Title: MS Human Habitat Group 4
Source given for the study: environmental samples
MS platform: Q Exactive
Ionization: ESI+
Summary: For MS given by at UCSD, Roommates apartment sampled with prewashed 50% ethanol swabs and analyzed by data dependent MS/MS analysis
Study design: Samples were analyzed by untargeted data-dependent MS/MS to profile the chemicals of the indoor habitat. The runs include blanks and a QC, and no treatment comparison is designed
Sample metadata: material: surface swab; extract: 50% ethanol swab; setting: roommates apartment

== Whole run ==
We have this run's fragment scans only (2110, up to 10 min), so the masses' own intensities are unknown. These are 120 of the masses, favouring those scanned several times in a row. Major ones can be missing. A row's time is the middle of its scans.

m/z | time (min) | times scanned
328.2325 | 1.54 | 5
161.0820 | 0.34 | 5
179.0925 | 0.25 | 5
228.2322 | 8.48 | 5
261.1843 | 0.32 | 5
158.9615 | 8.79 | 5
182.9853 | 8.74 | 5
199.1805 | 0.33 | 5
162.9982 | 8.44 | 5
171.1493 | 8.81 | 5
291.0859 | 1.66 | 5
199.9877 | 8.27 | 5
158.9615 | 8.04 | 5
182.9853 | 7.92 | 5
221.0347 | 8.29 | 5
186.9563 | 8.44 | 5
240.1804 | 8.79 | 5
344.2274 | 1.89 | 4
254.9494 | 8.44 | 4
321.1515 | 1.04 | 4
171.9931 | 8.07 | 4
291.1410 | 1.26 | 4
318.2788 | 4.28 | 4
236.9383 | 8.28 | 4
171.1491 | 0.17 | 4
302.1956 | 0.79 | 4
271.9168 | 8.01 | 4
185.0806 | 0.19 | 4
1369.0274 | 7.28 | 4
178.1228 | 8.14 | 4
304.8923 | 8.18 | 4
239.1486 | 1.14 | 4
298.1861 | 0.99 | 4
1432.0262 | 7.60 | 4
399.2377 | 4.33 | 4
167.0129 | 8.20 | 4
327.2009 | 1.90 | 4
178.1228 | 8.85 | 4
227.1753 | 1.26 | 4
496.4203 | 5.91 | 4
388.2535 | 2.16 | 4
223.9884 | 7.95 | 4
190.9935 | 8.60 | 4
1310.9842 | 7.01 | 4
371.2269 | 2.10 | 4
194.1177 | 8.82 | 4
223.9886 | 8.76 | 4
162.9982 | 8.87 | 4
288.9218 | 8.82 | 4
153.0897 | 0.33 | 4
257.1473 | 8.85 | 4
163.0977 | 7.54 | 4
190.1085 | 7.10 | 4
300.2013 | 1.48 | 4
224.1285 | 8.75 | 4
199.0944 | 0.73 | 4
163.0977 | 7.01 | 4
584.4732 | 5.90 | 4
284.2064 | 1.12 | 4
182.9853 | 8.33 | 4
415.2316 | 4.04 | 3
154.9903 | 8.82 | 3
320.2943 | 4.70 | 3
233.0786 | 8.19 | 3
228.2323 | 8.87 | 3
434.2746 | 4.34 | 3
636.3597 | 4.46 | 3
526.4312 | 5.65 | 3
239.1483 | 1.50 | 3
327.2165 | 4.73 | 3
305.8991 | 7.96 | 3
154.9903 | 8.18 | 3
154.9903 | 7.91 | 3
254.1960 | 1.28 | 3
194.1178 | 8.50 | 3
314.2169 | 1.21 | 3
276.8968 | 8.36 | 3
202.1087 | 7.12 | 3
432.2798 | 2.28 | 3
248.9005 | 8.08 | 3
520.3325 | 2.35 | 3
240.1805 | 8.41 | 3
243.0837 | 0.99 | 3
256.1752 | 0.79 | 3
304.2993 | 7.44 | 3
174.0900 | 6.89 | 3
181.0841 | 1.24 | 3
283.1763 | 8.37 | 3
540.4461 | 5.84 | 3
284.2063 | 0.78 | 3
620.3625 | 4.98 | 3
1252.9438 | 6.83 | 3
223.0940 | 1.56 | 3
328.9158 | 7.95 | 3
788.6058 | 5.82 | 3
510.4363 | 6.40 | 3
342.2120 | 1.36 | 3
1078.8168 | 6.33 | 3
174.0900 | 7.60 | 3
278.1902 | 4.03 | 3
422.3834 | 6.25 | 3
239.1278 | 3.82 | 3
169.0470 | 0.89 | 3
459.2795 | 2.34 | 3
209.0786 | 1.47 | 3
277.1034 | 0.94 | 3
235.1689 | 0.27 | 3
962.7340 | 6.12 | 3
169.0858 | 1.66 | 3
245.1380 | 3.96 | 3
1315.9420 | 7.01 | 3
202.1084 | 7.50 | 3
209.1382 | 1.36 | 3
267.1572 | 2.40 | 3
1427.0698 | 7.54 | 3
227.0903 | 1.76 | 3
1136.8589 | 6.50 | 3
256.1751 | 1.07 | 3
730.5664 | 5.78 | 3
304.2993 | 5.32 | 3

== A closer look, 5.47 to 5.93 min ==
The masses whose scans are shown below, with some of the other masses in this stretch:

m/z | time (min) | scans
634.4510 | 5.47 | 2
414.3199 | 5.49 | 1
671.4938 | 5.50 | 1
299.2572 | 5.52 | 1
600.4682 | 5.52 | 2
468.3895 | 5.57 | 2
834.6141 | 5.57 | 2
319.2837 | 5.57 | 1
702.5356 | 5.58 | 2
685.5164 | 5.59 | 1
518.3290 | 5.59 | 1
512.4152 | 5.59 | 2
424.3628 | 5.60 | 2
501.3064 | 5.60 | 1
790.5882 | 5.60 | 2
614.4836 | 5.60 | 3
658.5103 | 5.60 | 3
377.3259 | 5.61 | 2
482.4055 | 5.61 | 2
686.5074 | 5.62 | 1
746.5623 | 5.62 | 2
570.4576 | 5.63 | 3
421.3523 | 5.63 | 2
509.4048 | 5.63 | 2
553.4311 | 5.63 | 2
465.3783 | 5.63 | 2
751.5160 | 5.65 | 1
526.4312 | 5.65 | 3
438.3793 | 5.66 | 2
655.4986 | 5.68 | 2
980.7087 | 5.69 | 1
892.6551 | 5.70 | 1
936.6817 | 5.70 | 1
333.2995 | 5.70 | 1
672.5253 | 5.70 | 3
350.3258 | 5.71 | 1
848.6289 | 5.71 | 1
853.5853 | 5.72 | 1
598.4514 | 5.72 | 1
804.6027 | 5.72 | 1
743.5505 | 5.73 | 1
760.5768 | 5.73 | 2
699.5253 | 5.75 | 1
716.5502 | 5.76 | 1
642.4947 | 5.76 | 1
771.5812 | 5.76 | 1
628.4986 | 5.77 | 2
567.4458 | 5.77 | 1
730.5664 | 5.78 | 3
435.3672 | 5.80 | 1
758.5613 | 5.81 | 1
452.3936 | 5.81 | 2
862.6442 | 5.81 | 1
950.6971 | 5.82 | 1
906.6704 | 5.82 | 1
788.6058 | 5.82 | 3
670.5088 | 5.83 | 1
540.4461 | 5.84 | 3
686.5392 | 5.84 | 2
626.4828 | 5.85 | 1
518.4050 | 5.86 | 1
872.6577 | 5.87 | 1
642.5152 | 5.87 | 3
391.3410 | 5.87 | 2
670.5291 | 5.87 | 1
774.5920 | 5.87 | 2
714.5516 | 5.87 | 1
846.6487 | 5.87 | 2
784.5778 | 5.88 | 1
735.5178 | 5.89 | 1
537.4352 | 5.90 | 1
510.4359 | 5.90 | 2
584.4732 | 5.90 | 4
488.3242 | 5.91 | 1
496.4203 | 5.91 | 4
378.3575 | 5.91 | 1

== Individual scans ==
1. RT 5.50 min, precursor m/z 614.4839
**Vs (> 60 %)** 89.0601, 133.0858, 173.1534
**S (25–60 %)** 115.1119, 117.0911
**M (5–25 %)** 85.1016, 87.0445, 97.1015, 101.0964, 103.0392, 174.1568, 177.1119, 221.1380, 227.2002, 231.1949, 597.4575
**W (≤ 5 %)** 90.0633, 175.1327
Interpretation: C31H68NO10+; most likely C31H64O10 as [M+NH4]+. No structure assigned. (p = 0.94). Class: Organooxygen compounds.
Assigned peaks: m/z 85.1016 C6H13+; m/z 87.0445 C4H7O2+; m/z 89.0601 C4H9O2+; m/z 97.1015 C7H13+; m/z 101.0964 C6H13O+; m/z 103.0392 C4H7O3+; m/z 115.1119 C7H15O+; m/z 117.0911 C6H13O2+; m/z 173.1534 C10H21O2+; m/z 175.1327 C9H19O3+; m/z 221.1380 C10H21O5+; m/z 227.2002 C14H27O2+; m/z 231.1949 C13H27O3+; m/z 597.4575 C31H65O10+
Structure candidates for C31H64O10 [M+NH4]+, most likely first: CCCCOCC(C)OCC(C)OCC(C)OCC(C)OCC(C)OCC(C)OCC(C)OCC(C)OCC(C)O 43%; CCCCOC(C)COC(C)COC(C)COC(C)COC(C)COC(C)COC(C)COC(C)COC(C)CO 14%; other 43%

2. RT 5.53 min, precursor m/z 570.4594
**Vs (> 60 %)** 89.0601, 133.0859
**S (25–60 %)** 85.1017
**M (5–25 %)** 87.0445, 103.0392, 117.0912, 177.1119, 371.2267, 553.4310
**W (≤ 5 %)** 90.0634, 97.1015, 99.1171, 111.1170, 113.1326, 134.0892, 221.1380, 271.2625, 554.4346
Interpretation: Level 3: related to the [M+NH4]+ ion of Polidocanol, CCCCCCCCCCCCOCCOCCOCCOCCOCCOCCOCCOCCOCCO, with -CH2O (-30.0106 Da). Formula C29H60O9, [M+NH4]+. The link is tentative.
Assigned peaks: m/z 85.1017 C6H13+; m/z 87.0445 C4H7O2+; m/z 89.0601 C4H9O2+; m/z 97.1015 C7H13+; m/z 99.1171 C7H15+; m/z 111.1170 C8H15+; m/z 113.1326 C8H17+; m/z 117.0912 C6H13O2+; m/z 221.1380 C10H21O5+; m/z 271.2625 C17H35O2+; m/z 371.2267 C16H35O9+; m/z 553.4310 C29H61O9+

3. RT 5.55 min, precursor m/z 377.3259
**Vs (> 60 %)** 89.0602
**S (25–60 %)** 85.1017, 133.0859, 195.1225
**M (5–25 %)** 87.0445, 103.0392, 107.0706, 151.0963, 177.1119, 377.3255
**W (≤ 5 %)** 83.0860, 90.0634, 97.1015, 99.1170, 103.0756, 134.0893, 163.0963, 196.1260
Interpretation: C21H45O5+; most likely C21H44O5 as [M+H]+. No structure assigned. (p = 0.99). Class: Organooxygen compounds.
Assigned peaks: m/z 85.1017 C6H13+; m/z 87.0445 C4H7O2+; m/z 103.0392 C4H7O3+; m/z 107.0706 C4H11O3+; m/z 151.0963 C6H15O4+; m/z 163.0963 C7H15O4+; m/z 195.1225 C8H19O5+; m/z 377.3255 C21H45O5+ precursor
Structure candidates for C21H44O5 [M+H]+, most likely first: 2-[2-[2-(2-tridecoxyethoxy)ethoxy]ethoxy]ethanol, CCCCCCCCCCCCCOCCOCCOCCOCCO 43%; 2-[2-[2-[2-(11-methyldodecoxy)ethoxy]ethoxy]ethoxy]ethanol, CC(C)CCCCCCCCCCOCCOCCOCCOCCO 5%; other 52%

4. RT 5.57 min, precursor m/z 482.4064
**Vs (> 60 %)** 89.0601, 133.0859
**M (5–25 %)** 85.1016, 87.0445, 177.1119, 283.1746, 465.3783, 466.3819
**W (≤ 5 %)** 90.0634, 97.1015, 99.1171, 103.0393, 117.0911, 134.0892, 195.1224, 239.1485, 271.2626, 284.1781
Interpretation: C25H56NO7+; most likely C25H52O7 as [M+NH4]+. No structure assigned. (p = 0.99). Class: Organooxygen compounds.
Assigned peaks: m/z 85.1016 C6H13+; m/z 87.0445 C4H7O2+; m/z 103.0393 C4H7O3+; m/z 283.1746 C12H27O7+; m/z 465.3783 C25H53O7+

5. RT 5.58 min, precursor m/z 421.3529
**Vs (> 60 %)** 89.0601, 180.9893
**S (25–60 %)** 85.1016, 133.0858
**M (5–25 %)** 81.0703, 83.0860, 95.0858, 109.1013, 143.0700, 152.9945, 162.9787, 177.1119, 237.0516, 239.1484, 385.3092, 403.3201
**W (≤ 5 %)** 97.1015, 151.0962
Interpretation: C23H49O6+; most likely C23H48O6 as [M+H]+. No structure assigned. (p = 0.97). Class: Organooxygen compounds.
Assigned peaks: m/z 81.0703 C6H9+; m/z 83.0860 C6H11+; m/z 85.1016 C6H13+; m/z 95.0858 C7H11+; m/z 97.1015 C7H13+; m/z 109.1013 C8H13+; m/z 143.0700 C7H11O3+; m/z 151.0962 C6H15O4+; m/z 239.1484 C10H23O6+

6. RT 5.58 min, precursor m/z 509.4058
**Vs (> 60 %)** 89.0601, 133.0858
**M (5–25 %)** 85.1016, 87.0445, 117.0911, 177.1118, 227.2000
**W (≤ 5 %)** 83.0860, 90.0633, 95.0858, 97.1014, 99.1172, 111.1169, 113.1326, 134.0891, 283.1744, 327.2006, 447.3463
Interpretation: C27H57O8+; most likely C27H56O8 as [M+H]+. No structure assigned. (p = 0.99). Class: Organooxygen compounds.
Assigned peaks: m/z 83.0860 C6H11+; m/z 85.1016 C6H13+; m/z 87.0445 C4H7O2+; m/z 117.0911 C6H13O2+; m/z 227.2000 C14H27O2+; m/z 327.2006 C14H31O8+
Structure candidates for C27H56O8 [M+H]+, most likely first: CCCCCCCCCCCCCOCCOCCOCCOCCOCCOCCOCCO 13%; CC(C)CCCCCCCCCCOCCOCCOCCOCCOCCOCCOCCO 9%; other 78%

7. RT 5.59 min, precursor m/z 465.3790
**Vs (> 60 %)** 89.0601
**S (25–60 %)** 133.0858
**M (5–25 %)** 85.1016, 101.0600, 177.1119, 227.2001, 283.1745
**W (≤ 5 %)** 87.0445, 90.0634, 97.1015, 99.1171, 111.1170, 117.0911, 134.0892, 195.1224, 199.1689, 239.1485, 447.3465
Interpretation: Comes out with scan 4, and together they fit one molecule, C25H52O7, as [M+NH4]+ there and [M+H]+ here. That would make the ion C25H53O7+.
Assigned peaks: m/z 85.1016 C6H13+; m/z 87.0445 C4H7O2+; m/z 101.0600 C5H9O2+; m/z 227.2001 C14H27O2+; m/z 283.1745 C12H27O7+

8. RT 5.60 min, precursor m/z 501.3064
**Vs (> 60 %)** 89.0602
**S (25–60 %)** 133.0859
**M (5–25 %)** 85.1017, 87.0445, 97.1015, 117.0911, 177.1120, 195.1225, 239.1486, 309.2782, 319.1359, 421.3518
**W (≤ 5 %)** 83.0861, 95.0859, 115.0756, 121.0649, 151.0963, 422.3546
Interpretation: Tentatively CCCCCCCCCCCCCOCCOCCOCCOCCOCCOS(=O)(=O)O or a related isomer (C23H48O9S, [M+H]+). (p = 0.61). Class: Organic sulfuric acids and derivatives.
Assigned peaks: m/z 83.0861 C6H11+; m/z 85.1017 C6H13+; m/z 87.0445 C4H7O2+; m/z 89.0602 C4H9O2+; m/z 95.0859 C7H11+; m/z 97.1015 C7H13+; m/z 115.0756 C6H11O2+; m/z 117.0911 C6H13O2+; m/z 121.0649 C8H9O+; m/z 151.0963 C6H15O4+; m/z 195.1225 C8H19O5+; m/z 239.1486 C10H23O6+; m/z 309.2782 C20H37O2+; m/z 421.3518 C23H49O6+

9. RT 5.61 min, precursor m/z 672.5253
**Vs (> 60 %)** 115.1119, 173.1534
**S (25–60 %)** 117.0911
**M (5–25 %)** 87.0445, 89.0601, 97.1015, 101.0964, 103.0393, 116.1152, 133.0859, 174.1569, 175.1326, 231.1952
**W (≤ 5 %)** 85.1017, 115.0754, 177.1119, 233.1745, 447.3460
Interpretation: C34H74NO11+; most likely C34H70O11 as [M+NH4]+. No structure assigned. (p = 0.94). Class: Organooxygen compounds.
Assigned peaks: m/z 87.0445 C4H7O2+; m/z 89.0601 C4H9O2+; m/z 97.1015 C7H13+; m/z 101.0964 C6H13O+; m/z 103.0393 C4H7O3+; m/z 115.0754 C6H11O2+; m/z 115.1119 C7H15O+; m/z 117.0911 C6H13O2+; m/z 173.1534 C10H21O2+; m/z 175.1326 C9H19O3+; m/z 231.1952 C13H27O3+
Structure candidates for C34H70O11 [M+NH4]+, most likely first: CCCCOC(C)COC(C)COC(C)COC(C)COC(C)COC(C)COC(C)COC(C)COC(C)COC(C)CO 15%; CCCCOCC(C)OCC(C)OCC(C)OCC(C)OCC(C)OCC(C)OCC(C)OCC(C)OCC(C)OCC(C)O (in silico) 12%; other 73%

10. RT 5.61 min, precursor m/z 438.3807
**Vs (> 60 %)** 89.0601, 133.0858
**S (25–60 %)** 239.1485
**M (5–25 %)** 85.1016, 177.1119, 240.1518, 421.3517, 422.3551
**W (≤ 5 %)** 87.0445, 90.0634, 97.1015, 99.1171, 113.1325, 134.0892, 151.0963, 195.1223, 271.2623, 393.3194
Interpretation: Comes out with scan 5, and the two masses fit one molecule, C23H48O6, as [M+H]+ there and [M+NH4]+ here. That would make the ion C23H52NO6+.
Assigned peaks: m/z 85.1016 C6H13+; m/z 151.0963 C6H15O4+; m/z 195.1223 C8H19O5+; m/z 239.1485 C10H23O6+; m/z 421.3517 C23H49O6+

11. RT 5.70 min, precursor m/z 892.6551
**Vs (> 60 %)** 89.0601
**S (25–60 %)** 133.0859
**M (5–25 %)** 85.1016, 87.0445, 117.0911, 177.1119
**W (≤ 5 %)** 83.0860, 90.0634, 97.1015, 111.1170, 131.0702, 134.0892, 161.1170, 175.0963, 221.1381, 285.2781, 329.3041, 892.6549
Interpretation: Tentatively CCCCCCCCCCCCCCOCCOCCOCCOCCOCCOCCOCCOCCOCCOCCOCCOCCOCCOCCOCCO or a related isomer (C44H90O16, [M+NH4]+). (p = 0.52).
Assigned peaks: m/z 85.1016 C6H13+; m/z 87.0445 C4H7O2+; m/z 89.0601 C4H9O2+; m/z 97.1015 C7H13+; m/z 117.0911 C6H13O2+; m/z 131.0702 C6H11O3+; m/z 285.2781 C18H37O2+; m/z 892.6549 C44H94NO16+ precursor
Structure candidates for C44H90O16 [M+NH4]+, most likely first: CCCCCCCCCCCCCCOCCOCCOCCOCCOCCOCCOCCOCCOCCOCCOCCOCCOCCOCCOCCO 33%; other 67%

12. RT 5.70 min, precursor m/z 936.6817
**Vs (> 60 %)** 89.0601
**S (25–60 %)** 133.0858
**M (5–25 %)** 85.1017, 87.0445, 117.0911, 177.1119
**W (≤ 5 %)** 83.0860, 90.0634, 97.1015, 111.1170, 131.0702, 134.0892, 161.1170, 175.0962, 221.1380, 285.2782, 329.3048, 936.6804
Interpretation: Tentatively CCCCCCCCCCCCCCOCCOCCOCCOCCOCCOCCOCCOCCOCCOCCOCCOCCOCCOCCOCCOCCO or a related isomer (C46H94O17, [M+NH4]+). (p = 0.52). Class: Organooxygen compounds.
Assigned peaks: m/z 85.1017 C6H13+; m/z 87.0445 C4H7O2+; m/z 89.0601 C4H9O2+; m/z 97.1015 C7H13+; m/z 117.0911 C6H13O2+; m/z 131.0702 C6H11O3+; m/z 936.6804 C46H98NO17+ precursor
Structure candidates for C46H94O17 [M+NH4]+, most likely first: CCCCCCCCCCCCCCOCCOCCOCCOCCOCCOCCOCCOCCOCCOCCOCCOCCOCCOCCOCCOCCO 41%; other 59%

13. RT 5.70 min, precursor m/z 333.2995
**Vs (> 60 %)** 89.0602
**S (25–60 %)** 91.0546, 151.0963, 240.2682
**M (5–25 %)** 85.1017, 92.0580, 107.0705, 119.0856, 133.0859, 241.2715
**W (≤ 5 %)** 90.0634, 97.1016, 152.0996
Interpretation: Tentatively 2-[2-(2-tridecoxyethoxy)ethoxy]ethanol, CCCCCCCCCCCCCOCCOCCOCCO or a related isomer (C19H40O4, [M+H]+). (p = 0.62). Class: Organooxygen compounds.
Assigned peaks: m/z 85.1017 C6H13+; m/z 91.0546 C7H7+; m/z 107.0705 C4H11O3+; m/z 119.0856 C9H11+; m/z 151.0963 C6H15O4+

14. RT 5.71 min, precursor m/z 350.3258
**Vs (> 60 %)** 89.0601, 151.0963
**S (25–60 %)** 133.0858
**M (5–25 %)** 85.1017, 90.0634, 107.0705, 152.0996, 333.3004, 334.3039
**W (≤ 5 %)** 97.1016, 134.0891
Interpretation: Elutes with scan 13, and the two masses fit one molecule, C19H40O4, as [M+H]+ there and [M+NH4]+ here. Tentatively 2-[2-(2-tridecoxyethoxy)ethoxy]ethanol, CCCCCCCCCCCCCOCCOCCOCCO or a related isomer (C19H40O4, [M+NH4]+). (p = 0.56). Class: Organooxygen compounds.
Assigned peaks: m/z 85.1017 C6H13+; m/z 107.0705 C4H11O3+; m/z 151.0963 C6H15O4+; m/z 333.3004 C19H41O4+

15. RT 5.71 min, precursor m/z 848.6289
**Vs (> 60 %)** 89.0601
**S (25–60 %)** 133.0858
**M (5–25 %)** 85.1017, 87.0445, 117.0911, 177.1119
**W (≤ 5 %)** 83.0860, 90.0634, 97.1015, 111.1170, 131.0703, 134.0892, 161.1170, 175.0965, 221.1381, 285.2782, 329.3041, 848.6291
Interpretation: C42H90NO15+; most likely C42H86O15 as [M+NH4]+. No structure assigned. (p = 0.78). Class: Organooxygen compounds.
Assigned peaks: m/z 85.1017 C6H13+; m/z 87.0445 C4H7O2+; m/z 89.0601 C4H9O2+; m/z 97.1015 C7H13+; m/z 117.0911 C6H13O2+; m/z 131.0703 C6H11O3+; m/z 285.2782 C18H37O2+; m/z 848.6291 C42H90NO15+ precursor
Structure candidates for C42H86O15 [M+NH4]+, most likely first: CCCCCCCCCCCCCCOCCOCCOCCOCCOCCOCCOCCOCCOCCOCCOCCOCCOCCOCCO 47%; other 53%

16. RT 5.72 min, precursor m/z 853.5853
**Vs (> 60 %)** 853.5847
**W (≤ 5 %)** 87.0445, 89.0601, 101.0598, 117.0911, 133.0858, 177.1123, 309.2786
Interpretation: Elutes with scan 15, and the two masses fit one molecule, C42H86O15, as [M+NH4]+ there and [M+Na]+ here. That would make the ion C42H86NaO15+.
Assigned peaks: m/z 87.0445 C4H7O2+; m/z 89.0601 C4H9O2+; m/z 101.0598 C5H9O2+; m/z 117.0911 C6H13O2+; m/z 309.2786 C20H37O2+; m/z 853.5847 C42H86NaO15+ precursor

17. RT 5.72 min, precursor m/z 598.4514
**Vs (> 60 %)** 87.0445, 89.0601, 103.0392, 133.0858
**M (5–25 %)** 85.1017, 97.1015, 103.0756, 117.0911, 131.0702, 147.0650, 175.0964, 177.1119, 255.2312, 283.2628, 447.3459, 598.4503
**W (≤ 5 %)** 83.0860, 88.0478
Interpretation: Tentatively CCCCCCCCCCCCCCOCCOCCOCCOCCOCCOCCOCCOCC(=O)O or a related isomer (C30H60O10, [M+NH4]+). (p = 0.62).
Assigned peaks: m/z 83.0860 C6H11+; m/z 85.1017 C6H13+; m/z 87.0445 C4H7O2+; m/z 89.0601 C4H9O2+; m/z 97.1015 C7H13+; m/z 103.0392 C4H7O3+; m/z 103.0756 C5H11O2+; m/z 117.0911 C6H13O2+; m/z 131.0702 C6H11O3+; m/z 147.0650 C6H11O4+; m/z 175.0964 C8H15O4+; m/z 255.2312 C16H31O2+; m/z 283.2628 C18H35O2+; m/z 598.4503 C30H64NO10+ precursor

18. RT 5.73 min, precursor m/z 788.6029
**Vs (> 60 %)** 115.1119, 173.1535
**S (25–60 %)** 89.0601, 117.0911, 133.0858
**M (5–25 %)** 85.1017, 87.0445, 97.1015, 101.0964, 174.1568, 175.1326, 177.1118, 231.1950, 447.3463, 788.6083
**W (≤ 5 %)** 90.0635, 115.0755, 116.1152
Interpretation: Small ions: 117.0911 C6H13O2+, 115.1119 C7H15O+, 101.0964 C6H13O+, 97.1015 C7H13+, 89.0601 C4H9O2+, 87.0445 C4H7O2+, 85.1017 C6H13+. No confident formula. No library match.

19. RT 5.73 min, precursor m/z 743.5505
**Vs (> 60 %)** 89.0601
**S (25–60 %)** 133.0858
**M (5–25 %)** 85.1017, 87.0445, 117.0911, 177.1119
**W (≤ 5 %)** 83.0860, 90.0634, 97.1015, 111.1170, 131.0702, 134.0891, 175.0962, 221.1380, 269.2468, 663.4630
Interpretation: Tentatively CCCCCCCCCCCCCCOCCOCCOCCOCCOCCOCCOCCOCCOCCOCCOCCOCCO or a related isomer (C38H78O13, [M+H]+). (p = 0.51). Class: Organooxygen compounds.
Assigned peaks: m/z 85.1017 C6H13+; m/z 87.0445 C4H7O2+; m/z 89.0601 C4H9O2+; m/z 97.1015 C7H13+; m/z 117.0911 C6H13O2+; m/z 269.2468 C17H33O2+
Structure candidates for C38H78O13 [M+H]+, most likely first: CCCCCCCCCCCCCCOCCOCCOCCOCCOCCOCCOCCOCCOCCOCCOCCOCCO 41%; other 59%

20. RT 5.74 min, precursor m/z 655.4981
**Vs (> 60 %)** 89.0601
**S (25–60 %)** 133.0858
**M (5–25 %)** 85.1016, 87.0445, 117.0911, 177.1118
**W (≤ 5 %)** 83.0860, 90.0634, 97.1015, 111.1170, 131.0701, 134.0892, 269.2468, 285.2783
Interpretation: Comes out with scan 9, and the two masses fit one molecule, C34H70O11, as [M+NH4]+ there and [M+H]+ here. Tentatively CCCCCCCCCCCCCCOCCOCCOCCOCCOCCOCCOCCOCCOCCOCCO or a related isomer (C34H70O11, [M+H]+). (p = 0.52). Class: Organooxygen compounds.
Assigned peaks: m/z 85.1016 C6H13+; m/z 87.0445 C4H7O2+; m/z 89.0601 C4H9O2+; m/z 97.1015 C7H13+; m/z 117.0911 C6H13O2+; m/z 269.2468 C17H33O2+

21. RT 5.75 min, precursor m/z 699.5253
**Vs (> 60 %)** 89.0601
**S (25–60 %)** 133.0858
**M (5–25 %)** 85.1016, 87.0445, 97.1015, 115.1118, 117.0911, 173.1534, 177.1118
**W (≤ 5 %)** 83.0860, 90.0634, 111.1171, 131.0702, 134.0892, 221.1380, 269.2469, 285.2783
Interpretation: Best ion formula, uncertain: C36H75O12+. (p = 0.72).
Assigned peaks: m/z 85.1016 C6H13+; m/z 87.0445 C4H7O2+; m/z 89.0601 C4H9O2+; m/z 97.1015 C7H13+; m/z 115.1118 C7H15O+; m/z 117.0911 C6H13O2+; m/z 173.1534 C10H21O2+

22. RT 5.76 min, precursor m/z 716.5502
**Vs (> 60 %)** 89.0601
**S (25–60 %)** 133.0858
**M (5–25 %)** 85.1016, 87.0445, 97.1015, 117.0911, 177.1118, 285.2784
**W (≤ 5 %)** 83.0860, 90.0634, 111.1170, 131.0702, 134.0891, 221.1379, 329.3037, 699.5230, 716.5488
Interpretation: Tentatively CCCCCCCCCCCCCCOCCOCCOCCOCCOCCOCCOCCOCCOCCOCCOCCO or a related isomer (C36H74O12, [M+NH4]+). (p = 0.69). Class: Organooxygen compounds.
Assigned peaks: m/z 85.1016 C6H13+; m/z 87.0445 C4H7O2+; m/z 89.0601 C4H9O2+; m/z 97.1015 C7H13+; m/z 117.0911 C6H13O2+; m/z 221.1379 C10H21O5+; m/z 285.2784 C18H37O2+; m/z 716.5488 C36H78NO12+ precursor

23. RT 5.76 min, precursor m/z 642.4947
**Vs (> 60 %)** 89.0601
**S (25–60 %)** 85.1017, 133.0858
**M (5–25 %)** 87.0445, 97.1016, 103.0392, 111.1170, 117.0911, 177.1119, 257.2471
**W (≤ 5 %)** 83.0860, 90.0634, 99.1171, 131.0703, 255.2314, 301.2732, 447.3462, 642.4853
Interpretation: Small ions: 117.0911 C6H13O2+, 111.1170 C8H15+, 103.0392 C4H7O3+, 97.1016 C7H13+, 89.0601 C4H9O2+, 87.0445 C4H7O2+, 85.1017 C6H13+. Tentative formulas, best first: C36H68NO8+ 0.28. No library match.

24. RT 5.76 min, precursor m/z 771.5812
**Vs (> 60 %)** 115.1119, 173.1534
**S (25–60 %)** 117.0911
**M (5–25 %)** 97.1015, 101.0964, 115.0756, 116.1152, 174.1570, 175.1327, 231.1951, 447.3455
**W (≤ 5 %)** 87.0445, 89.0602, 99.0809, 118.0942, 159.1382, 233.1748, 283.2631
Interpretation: C40H83O13+; most likely C40H82O13 as [M+H]+. No structure assigned. (p = 0.81). Class: Organooxygen compounds.
Assigned peaks: m/z 89.0602 C4H9O2+; m/z 97.1015 C7H13+; m/z 101.0964 C6H13O+; m/z 115.0756 C6H11O2+; m/z 115.1119 C7H15O+; m/z 117.0911 C6H13O2+; m/z 173.1534 C10H21O2+; m/z 175.1327 C9H19O3+; m/z 231.1951 C13H27O3+
Structure candidates for C40H82O13 [M+H]+, most likely first: CCCCOC(C)COC(C)COC(C)COC(C)COC(C)COC(C)COC(C)COC(C)COC(C)COC(C)COC(C)COC(C)CO 16%; CCCCOCC(C)OCC(C)OCC(C)OCC(C)OCC(C)OCC(C)OCC(C)OCC(C)OCC(C)OCC(C)OCC(C)OCC(C)O 15%; CCCCOCCCOCCCOCCCOCCCOCCCOCCCOCCCOCCCOCCCOCCCOCCCOCCCO 4%; other 65%

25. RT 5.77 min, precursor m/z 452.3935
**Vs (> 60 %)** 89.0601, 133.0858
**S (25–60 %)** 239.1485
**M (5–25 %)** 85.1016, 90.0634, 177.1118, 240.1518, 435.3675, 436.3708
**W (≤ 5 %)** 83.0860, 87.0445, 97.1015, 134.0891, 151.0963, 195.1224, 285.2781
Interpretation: Likely CCCCCCCCCCCCCCOCCOCCOCCOCCOCCO or a close isomer (C24H50O6, [M+NH4]+). (p = 0.73). Class: Organooxygen compounds.
Assigned peaks: m/z 85.1016 C6H13+; m/z 151.0963 C6H15O4+; m/z 195.1224 C8H19O5+; m/z 239.1485 C10H23O6+; m/z 435.3675 C24H51O6+

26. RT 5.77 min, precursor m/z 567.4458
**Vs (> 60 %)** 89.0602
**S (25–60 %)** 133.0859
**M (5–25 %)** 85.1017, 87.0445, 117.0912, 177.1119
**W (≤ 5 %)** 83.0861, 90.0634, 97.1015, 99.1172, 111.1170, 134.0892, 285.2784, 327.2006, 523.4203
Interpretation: Tentatively CCCCCCCCCCCCCCOCCOCCOCCOCCOCCOCCOCCOCCO or a related isomer (C30H62O9, [M+H]+). (p = 0.50). Class: Organooxygen compounds.
Assigned peaks: m/z 85.1017 C6H13+; m/z 87.0445 C4H7O2+; m/z 89.0602 C4H9O2+; m/z 97.1015 C7H13+; m/z 117.0912 C6H13O2+

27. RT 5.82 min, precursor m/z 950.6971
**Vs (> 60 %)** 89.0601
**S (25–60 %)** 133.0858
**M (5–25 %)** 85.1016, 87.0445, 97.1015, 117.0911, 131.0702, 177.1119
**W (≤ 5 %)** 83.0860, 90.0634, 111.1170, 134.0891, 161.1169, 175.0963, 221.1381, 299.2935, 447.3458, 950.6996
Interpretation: C47H100NO17+; most likely C47H96O17 as [M+NH4]+. No structure assigned. (p = 0.96). Class: Organooxygen compounds.
Assigned peaks: m/z 85.1016 C6H13+; m/z 87.0445 C4H7O2+; m/z 89.0601 C4H9O2+; m/z 97.1015 C7H13+; m/z 117.0911 C6H13O2+; m/z 131.0702 C6H11O3+; m/z 950.6996 C47H100NO17+ precursor
Structure candidates for C47H96O17 [M+NH4]+, most likely first: CCCCCCCCCCCCCCCOCCOCCOCCOCCOCCOCCOCCOCCOCCOCCOCCOCCOCCOCCOCCOCCO 29%; other 71%

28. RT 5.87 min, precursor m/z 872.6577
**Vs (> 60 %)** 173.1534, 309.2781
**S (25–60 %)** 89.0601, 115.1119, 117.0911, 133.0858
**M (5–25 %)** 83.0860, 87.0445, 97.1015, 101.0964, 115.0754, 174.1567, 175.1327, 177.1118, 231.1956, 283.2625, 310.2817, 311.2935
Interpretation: Small ions: 117.0911 C6H13O2+, 115.1119 C7H15O+, 115.0754 C6H11O2+, 101.0964 C6H13O+, 97.1015 C7H13+, 89.0601 C4H9O2+, 87.0445 C4H7O2+, 83.0860 C6H11+. No confident formula. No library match.

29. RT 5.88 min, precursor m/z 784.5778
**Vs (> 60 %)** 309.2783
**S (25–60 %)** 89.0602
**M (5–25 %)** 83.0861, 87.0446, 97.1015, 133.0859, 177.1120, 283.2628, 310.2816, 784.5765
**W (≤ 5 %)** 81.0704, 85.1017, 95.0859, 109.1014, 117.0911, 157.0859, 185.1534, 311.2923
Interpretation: C40H82NO13+; most likely C40H78O13 as [M+NH4]+. No structure assigned. (p = 0.96).
Assigned peaks: m/z 83.0861 C6H11+; m/z 87.0446 C4H7O2+; m/z 89.0602 C4H9O2+; m/z 95.0859 C7H11+; m/z 97.1015 C7H13+; m/z 283.2628 C18H35O2+; m/z 309.2783 C20H37O2+; m/z 784.5765 C40H82NO13+ precursor
Structure candidates for C40H78O13 [M+NH4]+, most likely first: CCCCCCCCC=CCCCCCCCC(=O)OCCOCCOCCOCCOCCOCCOCCOCCOCCOCCOCCO (in silico) 20%; other 80%

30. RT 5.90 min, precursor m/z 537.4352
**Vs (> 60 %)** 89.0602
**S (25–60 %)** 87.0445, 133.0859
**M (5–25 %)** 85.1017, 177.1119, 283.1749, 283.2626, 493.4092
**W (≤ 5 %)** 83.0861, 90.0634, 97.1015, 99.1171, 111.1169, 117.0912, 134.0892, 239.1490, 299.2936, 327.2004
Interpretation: C29H61O8+; most likely C29H60O8 as [M+H]+. No structure assigned. (p = 0.96). Class: Organooxygen compounds.
Assigned peaks: m/z 85.1017 C6H13+; m/z 87.0445 C4H7O2+; m/z 97.1015 C7H13+; m/z 117.0912 C6H13O2+; m/z 283.1749 C12H27O7+; m/z 283.2626 C18H35O2+; m/z 493.4092 C27H57O7+
Structure candidates for C29H60O8 [M+H]+, most likely first: CCCCCCCCCCCCCCCOCCOCCOCCOCCOCCOCCOCCO 37%; CC(C)CCCC(C)CCCC(C)CCOCCOCCOCCOCCOCCOCCOCCO 3%; other 60%

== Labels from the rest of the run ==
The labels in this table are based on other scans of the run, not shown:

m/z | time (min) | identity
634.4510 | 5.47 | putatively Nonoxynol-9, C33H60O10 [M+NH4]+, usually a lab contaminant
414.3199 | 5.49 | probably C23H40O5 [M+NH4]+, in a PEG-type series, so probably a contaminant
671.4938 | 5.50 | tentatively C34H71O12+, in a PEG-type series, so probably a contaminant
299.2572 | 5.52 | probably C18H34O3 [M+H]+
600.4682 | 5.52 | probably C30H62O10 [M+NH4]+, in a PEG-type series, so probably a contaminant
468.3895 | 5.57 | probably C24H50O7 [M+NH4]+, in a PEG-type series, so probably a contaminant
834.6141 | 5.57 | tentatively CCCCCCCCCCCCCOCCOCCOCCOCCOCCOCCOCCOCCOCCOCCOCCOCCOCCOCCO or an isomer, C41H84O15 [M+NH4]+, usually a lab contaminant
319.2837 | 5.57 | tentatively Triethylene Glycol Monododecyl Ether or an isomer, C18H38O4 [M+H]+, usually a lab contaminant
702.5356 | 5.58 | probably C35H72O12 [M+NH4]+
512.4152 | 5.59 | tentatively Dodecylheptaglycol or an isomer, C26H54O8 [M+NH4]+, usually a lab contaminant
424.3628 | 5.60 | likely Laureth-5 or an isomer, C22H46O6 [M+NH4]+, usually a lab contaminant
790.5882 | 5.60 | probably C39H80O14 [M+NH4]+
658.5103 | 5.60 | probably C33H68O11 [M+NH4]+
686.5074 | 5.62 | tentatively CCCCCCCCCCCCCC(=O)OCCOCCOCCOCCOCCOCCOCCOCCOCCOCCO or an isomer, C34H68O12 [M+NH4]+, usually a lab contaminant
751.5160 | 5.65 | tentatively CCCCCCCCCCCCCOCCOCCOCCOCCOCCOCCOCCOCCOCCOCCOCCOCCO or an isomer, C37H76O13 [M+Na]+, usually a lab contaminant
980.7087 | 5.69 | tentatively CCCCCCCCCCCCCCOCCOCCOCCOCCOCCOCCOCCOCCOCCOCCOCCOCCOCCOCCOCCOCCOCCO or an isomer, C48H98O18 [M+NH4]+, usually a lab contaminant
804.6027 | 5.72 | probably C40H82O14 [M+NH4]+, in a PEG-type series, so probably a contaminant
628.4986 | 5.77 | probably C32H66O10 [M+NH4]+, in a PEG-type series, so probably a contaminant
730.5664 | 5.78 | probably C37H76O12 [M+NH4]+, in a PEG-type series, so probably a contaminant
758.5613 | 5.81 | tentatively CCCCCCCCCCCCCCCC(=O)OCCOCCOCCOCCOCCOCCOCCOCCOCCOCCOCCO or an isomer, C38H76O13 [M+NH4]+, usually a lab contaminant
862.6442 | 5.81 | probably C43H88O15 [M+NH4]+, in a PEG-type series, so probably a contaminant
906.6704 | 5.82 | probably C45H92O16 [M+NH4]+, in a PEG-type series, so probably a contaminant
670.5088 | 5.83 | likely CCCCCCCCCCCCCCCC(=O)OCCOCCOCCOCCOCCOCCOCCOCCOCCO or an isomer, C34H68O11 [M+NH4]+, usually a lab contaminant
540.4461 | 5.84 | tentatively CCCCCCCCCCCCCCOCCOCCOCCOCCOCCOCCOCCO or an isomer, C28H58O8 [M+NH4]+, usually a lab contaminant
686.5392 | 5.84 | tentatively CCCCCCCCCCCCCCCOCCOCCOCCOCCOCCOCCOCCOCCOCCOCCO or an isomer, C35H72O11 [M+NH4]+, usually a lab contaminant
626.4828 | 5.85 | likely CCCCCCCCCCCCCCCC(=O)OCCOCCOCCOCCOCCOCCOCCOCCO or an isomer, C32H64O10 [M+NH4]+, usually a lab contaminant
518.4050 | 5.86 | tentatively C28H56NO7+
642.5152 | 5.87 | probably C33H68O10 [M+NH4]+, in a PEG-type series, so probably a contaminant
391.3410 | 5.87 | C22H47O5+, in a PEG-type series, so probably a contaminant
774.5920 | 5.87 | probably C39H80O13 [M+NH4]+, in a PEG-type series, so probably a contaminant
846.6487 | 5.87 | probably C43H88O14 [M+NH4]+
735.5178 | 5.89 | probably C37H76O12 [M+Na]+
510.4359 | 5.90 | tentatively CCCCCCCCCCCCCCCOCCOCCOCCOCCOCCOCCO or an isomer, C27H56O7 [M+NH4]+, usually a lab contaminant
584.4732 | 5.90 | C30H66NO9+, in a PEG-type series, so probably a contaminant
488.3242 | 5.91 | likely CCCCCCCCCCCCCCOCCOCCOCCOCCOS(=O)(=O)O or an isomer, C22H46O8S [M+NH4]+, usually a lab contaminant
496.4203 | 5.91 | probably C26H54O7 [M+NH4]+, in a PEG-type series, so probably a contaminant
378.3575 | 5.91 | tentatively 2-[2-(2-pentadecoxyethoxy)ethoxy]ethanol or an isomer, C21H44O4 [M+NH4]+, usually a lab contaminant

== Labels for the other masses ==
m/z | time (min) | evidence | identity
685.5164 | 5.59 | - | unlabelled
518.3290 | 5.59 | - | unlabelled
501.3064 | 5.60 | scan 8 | tentatively CCCCCCCCCCCCCOCCOCCOCCOCCOCCOS(=O)(=O)O or an isomer, C23H48O9S [M+H]+, usually a lab contaminant
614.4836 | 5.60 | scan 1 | probably C31H64O10 [M+NH4]+
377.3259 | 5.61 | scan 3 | probably C21H44O5 [M+H]+, in a PEG-type series, so probably a contaminant
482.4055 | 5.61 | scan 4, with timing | probably [M+NH4]+ of the molecule that gives 465.3783 (C25H52O7), in a PEG-type series, so probably a contaminant
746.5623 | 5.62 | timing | probably [M+NH4]+ of the molecule that gives 751.5160 (C37H76O13), usually a lab contaminant
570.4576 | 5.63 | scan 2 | probably C29H60O9 [M+NH4]+, in a PEG-type series, so probably a contaminant
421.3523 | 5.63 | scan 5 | probably C23H48O6 [M+H]+, in a PEG-type series, so probably a contaminant
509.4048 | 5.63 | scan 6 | probably C27H56O8 [M+H]+, in a PEG-type series, so probably a contaminant
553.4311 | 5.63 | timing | probably [M+H]+ of the molecule that gives 570.4576 (C29H60O9), in a PEG-type series, so probably a contaminant
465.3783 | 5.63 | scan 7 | probably C25H52O7 [M+H]+, in a PEG-type series, so probably a contaminant
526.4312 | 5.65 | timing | probably [M+NH4]+ of the molecule that gives 509.4048 (C27H56O8), in a PEG-type series, so probably a contaminant
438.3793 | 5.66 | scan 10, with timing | probably [M+NH4]+ of the molecule that gives 421.3523 (C23H48O6), in a PEG-type series, so probably a contaminant
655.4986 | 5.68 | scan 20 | tentatively CCCCCCCCCCCCCCOCCOCCOCCOCCOCCOCCOCCOCCOCCOCCO or an isomer, C34H70O11 [M+H]+, usually a lab contaminant
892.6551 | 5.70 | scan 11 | tentatively CCCCCCCCCCCCCCOCCOCCOCCOCCOCCOCCOCCOCCOCCOCCOCCOCCOCCOCCOCCO or an isomer, C44H90O16 [M+NH4]+, usually a lab contaminant
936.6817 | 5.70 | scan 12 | tentatively CCCCCCCCCCCCCCOCCOCCOCCOCCOCCOCCOCCOCCOCCOCCOCCOCCOCCOCCOCCOCCO or an isomer, C46H94O17 [M+NH4]+, usually a lab contaminant
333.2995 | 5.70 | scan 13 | tentatively 2-[2-(2-tridecoxyethoxy)ethoxy]ethanol or an isomer, C19H40O4 [M+H]+, usually a lab contaminant
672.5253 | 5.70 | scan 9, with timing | probably [M+NH4]+ of the molecule that gives 655.4986 (C34H70O11), usually a lab contaminant
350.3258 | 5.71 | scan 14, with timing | probably [M+NH4]+ of the molecule that gives 333.2995 (tentatively 2-[2-(2-tridecoxyethoxy)ethoxy]ethanol or an isomer), usually a lab contaminant
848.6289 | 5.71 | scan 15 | probably C42H86O15 [M+NH4]+, in a PEG-type series, so probably a contaminant
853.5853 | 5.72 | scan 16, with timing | probably [M+Na]+ of the molecule that gives 848.6289 (C42H86O15), in a PEG-type series, so probably a contaminant
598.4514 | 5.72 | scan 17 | tentatively CCCCCCCCCCCCCCOCCOCCOCCOCCOCCOCCOCCOCC(=O)O or an isomer, C30H60O10 [M+NH4]+, usually a lab contaminant
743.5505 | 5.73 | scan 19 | tentatively CCCCCCCCCCCCCCOCCOCCOCCOCCOCCOCCOCCOCCOCCOCCOCCOCCO or an isomer, C38H78O13 [M+H]+, usually a lab contaminant
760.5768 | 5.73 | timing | probably [M+NH4]+ of the molecule that gives 743.5505 (C38H78O13), usually a lab contaminant
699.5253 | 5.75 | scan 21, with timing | probably [M+H]+ of the molecule that gives 716.5502 (C36H74O12), usually a lab contaminant
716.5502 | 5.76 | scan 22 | tentatively CCCCCCCCCCCCCCOCCOCCOCCOCCOCCOCCOCCOCCOCCOCCOCCO or an isomer, C36H74O12 [M+NH4]+, usually a lab contaminant
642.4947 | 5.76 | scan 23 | unlabelled
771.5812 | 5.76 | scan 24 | probably C40H82O13 [M+H]+
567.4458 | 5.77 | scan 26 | tentatively CCCCCCCCCCCCCCOCCOCCOCCOCCOCCOCCOCCOCCO or an isomer, C30H62O9 [M+H]+, usually a lab contaminant
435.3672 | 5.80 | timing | probably [M+H]+ of the molecule that gives 452.3936 (likely CCCCCCCCCCCCCCOCCOCCOCCOCCOCCO or an isomer), usually a lab contaminant
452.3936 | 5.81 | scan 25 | likely CCCCCCCCCCCCCCOCCOCCOCCOCCOCCO or an isomer, C24H50O6 [M+NH4]+, usually a lab contaminant
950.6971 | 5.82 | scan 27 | probably C47H96O17 [M+NH4]+, in a PEG-type series, so probably a contaminant
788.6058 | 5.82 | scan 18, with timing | probably [M+NH4]+ of the molecule that gives 771.5812 (C40H82O13)
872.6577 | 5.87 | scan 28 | unlabelled
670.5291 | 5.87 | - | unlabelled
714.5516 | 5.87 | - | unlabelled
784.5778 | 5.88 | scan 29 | probably C40H78O13 [M+NH4]+
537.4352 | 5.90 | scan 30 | probably C29H60O8 [M+H]+, in a PEG-type series, so probably a contaminant

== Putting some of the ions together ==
- At 5.63 min, 2 masses probably come from one molecule, C29H60O9, in a PEG-type series, so probably a contaminant: 570.4576 [M+NH4]+ and 553.4311 [M+H]+.
- At 5.63 min, 2 masses probably come from one molecule, C23H48O6, in a PEG-type series, so probably a contaminant: 421.3523 [M+H]+ and 438.3793 [M+NH4]+.
- At 5.63 min, 2 masses probably come from one molecule, C27H56O8, in a PEG-type series, so probably a contaminant: 509.4048 [M+H]+ and 526.4312 [M+NH4]+.
- At 5.63 min, 2 masses probably come from one molecule, C25H52O7, in a PEG-type series, so probably a contaminant: 465.3783 [M+H]+ and 482.4055 [M+NH4]+.
- At 5.65 min, 2 masses probably come from one molecule, tentatively CCCCCCCCCCCCCOCCOCCOCCOCCOCCOCCOCCOCCOCCOCCOCCOCCO or an isomer (C37H76O13), usually a lab contaminant: 751.5160 [M+Na]+ and 746.5623 [M+NH4]+.
- At 5.68 min, 2 masses probably come from one molecule, tentatively CCCCCCCCCCCCCCOCCOCCOCCOCCOCCOCCOCCOCCOCCOCCO or an isomer (C34H70O11), usually a lab contaminant: 655.4986 [M+H]+ and 672.5253 [M+NH4]+.
- At 5.70 min, 2 masses probably come from one molecule, tentatively 2-[2-(2-tridecoxyethoxy)ethoxy]ethanol or an isomer (C19H40O4), usually a lab contaminant: 333.2995 [M+H]+ and 350.3258 [M+NH4]+.
- At 5.71 min, 2 masses probably come from one molecule, C42H86O15, in a PEG-type series, so probably a contaminant: 848.6289 [M+NH4]+ and 853.5853 [M+Na]+.
- At 5.73 min, 2 masses probably come from one molecule, tentatively CCCCCCCCCCCCCCOCCOCCOCCOCCOCCOCCOCCOCCOCCOCCOCCOCCO or an isomer (C38H78O13), usually a lab contaminant: 743.5505 [M+H]+ and 760.5768 [M+NH4]+.
- At 5.76 min, 2 masses probably come from one molecule, tentatively CCCCCCCCCCCCCCOCCOCCOCCOCCOCCOCCOCCOCCOCCOCCOCCO or an isomer (C36H74O12), usually a lab contaminant: 716.5502 [M+NH4]+ and 699.5253 [M+H]+.
- At 5.76 min, 2 masses probably come from one molecule, C40H82O13: 771.5812 [M+H]+ and 788.6058 [M+NH4]+.
- At 5.81 min, 2 masses probably come from one molecule, likely CCCCCCCCCCCCCCOCCOCCOCCOCCOCCO or an isomer (C24H50O6), usually a lab contaminant: 452.3936 [M+NH4]+ and 435.3672 [M+H]+.